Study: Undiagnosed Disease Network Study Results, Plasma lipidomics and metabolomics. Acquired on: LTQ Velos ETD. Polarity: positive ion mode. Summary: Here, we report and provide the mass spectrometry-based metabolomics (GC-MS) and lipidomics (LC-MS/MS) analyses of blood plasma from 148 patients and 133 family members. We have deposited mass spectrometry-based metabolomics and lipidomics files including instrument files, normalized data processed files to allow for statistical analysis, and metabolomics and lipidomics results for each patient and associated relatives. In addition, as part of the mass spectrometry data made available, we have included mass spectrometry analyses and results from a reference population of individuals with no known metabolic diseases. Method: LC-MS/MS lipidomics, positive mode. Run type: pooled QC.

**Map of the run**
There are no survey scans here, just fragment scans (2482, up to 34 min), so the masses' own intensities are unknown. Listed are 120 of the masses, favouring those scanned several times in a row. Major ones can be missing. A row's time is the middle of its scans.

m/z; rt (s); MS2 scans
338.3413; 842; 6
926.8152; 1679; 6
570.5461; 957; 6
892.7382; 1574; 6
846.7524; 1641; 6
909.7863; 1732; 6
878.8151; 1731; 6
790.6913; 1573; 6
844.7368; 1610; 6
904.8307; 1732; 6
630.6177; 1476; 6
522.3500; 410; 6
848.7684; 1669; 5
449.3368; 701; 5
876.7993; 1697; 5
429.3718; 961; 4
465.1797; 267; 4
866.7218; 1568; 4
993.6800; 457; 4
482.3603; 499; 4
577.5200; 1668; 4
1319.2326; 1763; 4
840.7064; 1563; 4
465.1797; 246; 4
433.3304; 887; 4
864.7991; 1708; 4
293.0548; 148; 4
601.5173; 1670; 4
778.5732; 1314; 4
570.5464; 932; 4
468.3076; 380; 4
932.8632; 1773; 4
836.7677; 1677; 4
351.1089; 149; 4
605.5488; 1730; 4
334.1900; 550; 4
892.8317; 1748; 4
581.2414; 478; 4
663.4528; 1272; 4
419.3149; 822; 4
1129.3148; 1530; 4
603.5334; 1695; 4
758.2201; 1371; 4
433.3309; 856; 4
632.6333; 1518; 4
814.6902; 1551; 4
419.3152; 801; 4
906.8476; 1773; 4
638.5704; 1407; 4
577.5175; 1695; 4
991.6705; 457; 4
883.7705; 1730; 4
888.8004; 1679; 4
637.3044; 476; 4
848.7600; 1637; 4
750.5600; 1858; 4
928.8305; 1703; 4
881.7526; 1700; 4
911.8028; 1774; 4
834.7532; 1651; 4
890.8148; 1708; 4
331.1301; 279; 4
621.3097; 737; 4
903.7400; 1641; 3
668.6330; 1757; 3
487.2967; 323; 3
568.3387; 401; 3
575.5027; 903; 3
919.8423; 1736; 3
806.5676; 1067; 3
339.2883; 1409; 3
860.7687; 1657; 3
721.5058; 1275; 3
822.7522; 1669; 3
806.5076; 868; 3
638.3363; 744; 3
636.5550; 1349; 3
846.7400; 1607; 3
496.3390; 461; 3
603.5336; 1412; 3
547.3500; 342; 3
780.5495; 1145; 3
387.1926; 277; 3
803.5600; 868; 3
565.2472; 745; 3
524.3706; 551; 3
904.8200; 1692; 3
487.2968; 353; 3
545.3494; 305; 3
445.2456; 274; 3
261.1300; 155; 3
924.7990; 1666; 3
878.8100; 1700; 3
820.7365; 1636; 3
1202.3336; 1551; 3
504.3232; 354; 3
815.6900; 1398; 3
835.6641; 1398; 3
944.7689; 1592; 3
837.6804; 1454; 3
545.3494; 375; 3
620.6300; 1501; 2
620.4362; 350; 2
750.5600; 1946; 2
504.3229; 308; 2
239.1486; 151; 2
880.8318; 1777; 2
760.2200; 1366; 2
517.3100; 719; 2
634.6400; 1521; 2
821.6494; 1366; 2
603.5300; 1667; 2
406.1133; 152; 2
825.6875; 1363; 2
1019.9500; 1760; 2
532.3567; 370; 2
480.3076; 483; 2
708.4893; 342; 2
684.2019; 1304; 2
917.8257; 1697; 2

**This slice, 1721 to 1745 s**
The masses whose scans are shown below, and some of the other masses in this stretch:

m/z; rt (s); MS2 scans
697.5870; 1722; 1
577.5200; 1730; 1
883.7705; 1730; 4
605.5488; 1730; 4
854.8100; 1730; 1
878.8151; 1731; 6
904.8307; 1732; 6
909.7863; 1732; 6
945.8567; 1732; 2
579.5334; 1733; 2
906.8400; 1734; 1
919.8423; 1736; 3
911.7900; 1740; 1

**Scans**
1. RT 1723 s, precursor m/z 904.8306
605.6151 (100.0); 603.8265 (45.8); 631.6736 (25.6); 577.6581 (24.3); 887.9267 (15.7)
Best ion formula, uncertain: C57H110NO6+.

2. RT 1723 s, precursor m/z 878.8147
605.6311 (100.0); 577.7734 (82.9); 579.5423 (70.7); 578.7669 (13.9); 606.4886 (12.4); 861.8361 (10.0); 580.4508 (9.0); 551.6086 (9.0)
Best ion formula, uncertain: C55H108NO6+. This scan alone may not settle the call.

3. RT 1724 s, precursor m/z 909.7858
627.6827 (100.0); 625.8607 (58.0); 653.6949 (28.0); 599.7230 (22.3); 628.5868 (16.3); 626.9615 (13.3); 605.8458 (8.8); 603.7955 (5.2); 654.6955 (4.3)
The ion is C57H106NaO6+. This scan alone may not settle the call.

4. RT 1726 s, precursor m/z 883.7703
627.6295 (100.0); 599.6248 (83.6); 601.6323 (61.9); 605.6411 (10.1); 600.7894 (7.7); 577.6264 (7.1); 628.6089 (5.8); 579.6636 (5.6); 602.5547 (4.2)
The ion is C55H104NaO6+. This scan alone may not settle the call.

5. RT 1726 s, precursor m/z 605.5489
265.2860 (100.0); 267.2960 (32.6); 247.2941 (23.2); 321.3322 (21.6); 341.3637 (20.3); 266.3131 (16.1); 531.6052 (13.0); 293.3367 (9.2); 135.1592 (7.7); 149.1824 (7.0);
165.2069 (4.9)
Best ion formula, uncertain: C39H73O4+. This scan alone may not settle the call.

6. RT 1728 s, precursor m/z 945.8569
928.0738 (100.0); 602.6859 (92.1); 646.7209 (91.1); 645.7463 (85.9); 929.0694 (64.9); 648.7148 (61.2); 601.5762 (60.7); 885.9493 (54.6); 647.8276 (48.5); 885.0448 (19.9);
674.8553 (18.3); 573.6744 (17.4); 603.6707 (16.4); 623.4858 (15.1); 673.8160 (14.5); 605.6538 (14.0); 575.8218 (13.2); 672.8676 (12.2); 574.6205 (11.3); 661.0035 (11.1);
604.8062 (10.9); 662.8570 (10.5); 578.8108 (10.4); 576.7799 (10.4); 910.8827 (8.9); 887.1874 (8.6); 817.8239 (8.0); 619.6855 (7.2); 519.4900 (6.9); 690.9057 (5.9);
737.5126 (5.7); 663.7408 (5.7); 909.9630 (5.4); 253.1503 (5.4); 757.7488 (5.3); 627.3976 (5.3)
Best ion formula, uncertain: C59H113N2O6+. Another ion of the same compound would help confirm this.

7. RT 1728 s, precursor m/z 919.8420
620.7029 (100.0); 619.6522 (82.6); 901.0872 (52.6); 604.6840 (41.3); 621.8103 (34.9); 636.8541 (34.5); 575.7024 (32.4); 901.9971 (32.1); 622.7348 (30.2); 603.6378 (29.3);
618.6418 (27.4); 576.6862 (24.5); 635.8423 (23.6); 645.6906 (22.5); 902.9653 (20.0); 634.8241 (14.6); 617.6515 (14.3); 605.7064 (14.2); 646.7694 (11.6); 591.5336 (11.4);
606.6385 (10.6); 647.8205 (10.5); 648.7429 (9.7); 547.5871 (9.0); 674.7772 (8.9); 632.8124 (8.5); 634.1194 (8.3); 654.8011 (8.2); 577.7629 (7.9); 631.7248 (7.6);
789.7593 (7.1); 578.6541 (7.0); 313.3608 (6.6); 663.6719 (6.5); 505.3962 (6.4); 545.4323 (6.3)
Best ion formula, uncertain: C57H111N2O6+. Another ion of the same compound would help confirm this.

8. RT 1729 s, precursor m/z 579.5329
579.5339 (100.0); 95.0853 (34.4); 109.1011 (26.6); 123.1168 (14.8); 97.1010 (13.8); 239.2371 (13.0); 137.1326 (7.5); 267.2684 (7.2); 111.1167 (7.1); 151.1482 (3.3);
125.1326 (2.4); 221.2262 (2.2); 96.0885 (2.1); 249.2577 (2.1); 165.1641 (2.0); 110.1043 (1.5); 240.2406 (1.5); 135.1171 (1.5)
Best ion formula, uncertain: C37H71O4+.
Peaks:
  95.0853: C7H11+
  97.1010: C7H13+
  109.1011: C8H13+
  111.1167: C8H15+
  123.1168: C9H15+
  125.1326: C9H17+
  135.1171: C10H15+
  137.1326: C10H17+
  151.1482: C11H19+
  165.1641: C12H21+
  221.2262: C16H29+
  239.2371: C16H31O+
  249.2577: C18H33+
  267.2684: C18H35O+
  579.5339: C37H71O4+ precursor

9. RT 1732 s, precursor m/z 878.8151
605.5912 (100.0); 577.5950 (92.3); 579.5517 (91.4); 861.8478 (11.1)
Best ion formula, uncertain: C55H108NO6+. This scan alone may not settle the call.

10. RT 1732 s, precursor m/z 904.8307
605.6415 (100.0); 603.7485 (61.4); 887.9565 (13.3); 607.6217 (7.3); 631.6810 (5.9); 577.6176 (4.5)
Best ion formula, uncertain: C57H110NO6+. This scan alone may not settle the call.

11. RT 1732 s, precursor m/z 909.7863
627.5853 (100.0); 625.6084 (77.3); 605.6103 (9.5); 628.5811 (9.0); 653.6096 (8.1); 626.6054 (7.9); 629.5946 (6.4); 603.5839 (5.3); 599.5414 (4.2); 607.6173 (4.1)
The ion is C57H106NaO6+. This scan alone may not settle the call.

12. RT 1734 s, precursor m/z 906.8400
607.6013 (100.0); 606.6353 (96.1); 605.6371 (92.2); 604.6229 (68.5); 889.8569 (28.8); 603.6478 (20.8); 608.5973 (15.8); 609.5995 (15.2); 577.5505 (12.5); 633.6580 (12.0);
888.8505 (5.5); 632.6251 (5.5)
Best ion formula, uncertain: C57H110NO6+. What was isolated is the M+2 isotope of that ion.

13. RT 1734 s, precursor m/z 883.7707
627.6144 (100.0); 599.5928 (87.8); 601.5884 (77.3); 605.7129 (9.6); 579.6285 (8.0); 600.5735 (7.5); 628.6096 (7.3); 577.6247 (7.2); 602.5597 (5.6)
The ion is C55H104NaO6+. This scan alone may not settle the call.

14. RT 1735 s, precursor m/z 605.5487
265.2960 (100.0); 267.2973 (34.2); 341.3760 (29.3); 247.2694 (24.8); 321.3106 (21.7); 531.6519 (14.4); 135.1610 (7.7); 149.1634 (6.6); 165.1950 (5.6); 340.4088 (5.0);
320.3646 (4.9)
The ion is C39H73O4+. This scan alone may not settle the call.

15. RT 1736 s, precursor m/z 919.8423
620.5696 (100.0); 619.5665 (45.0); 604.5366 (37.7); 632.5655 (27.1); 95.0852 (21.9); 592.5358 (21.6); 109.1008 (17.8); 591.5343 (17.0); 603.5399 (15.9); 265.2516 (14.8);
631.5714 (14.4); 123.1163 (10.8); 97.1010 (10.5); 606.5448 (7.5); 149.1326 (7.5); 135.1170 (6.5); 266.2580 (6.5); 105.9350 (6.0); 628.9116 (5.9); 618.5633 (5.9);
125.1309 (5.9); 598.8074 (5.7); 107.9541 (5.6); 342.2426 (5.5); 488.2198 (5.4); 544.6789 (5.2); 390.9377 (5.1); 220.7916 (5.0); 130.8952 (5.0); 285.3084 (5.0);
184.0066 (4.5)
Best ion formula, uncertain: C57H111N2O6+. Another ion of the same compound would help confirm this.

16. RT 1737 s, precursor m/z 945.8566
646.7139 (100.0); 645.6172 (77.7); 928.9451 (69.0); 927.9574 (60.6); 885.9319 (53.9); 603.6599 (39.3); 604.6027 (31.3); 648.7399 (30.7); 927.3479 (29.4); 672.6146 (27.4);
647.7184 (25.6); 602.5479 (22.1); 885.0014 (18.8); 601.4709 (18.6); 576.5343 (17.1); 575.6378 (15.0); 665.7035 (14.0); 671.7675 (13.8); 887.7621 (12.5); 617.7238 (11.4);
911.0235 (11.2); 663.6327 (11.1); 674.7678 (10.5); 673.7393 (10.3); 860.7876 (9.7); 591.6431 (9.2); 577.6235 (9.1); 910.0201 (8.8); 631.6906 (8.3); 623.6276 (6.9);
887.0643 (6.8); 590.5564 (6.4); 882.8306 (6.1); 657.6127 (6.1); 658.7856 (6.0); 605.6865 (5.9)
Best ion formula, uncertain: C59H113N2O6+. Another ion of the same compound would help confirm this.

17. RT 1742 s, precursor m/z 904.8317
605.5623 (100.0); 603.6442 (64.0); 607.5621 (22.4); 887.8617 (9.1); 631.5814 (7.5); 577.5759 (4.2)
The ion is C57H110NO6+. This scan alone may not settle the call.

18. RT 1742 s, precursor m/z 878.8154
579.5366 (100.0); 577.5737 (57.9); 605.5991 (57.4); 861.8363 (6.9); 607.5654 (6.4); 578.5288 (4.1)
The ion is C55H108NO6+.

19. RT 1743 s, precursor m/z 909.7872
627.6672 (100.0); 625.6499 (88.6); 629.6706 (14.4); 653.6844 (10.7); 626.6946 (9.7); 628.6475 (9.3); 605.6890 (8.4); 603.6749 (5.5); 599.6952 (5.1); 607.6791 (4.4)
The ion is C57H106NaO6+. This scan alone may not settle the call.

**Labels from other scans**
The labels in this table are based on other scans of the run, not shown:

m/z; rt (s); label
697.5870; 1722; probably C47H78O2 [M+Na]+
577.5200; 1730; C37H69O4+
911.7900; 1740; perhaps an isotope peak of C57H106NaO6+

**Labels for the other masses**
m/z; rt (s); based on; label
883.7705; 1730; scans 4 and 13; probably C55H104NaO6+
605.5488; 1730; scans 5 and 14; tentatively C39H73O4+
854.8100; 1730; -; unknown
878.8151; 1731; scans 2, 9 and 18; tentatively C55H108NO6+
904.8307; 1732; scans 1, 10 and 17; tentatively C57H110NO6+
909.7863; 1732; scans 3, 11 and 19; probably C57H106NaO6+
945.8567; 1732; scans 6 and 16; tentatively C59H113N2O6+
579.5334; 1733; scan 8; tentatively C37H71O4+
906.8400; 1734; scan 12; perhaps an isotope peak of C57H110NO6+
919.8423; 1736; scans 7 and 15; tentatively C57H111N2O6+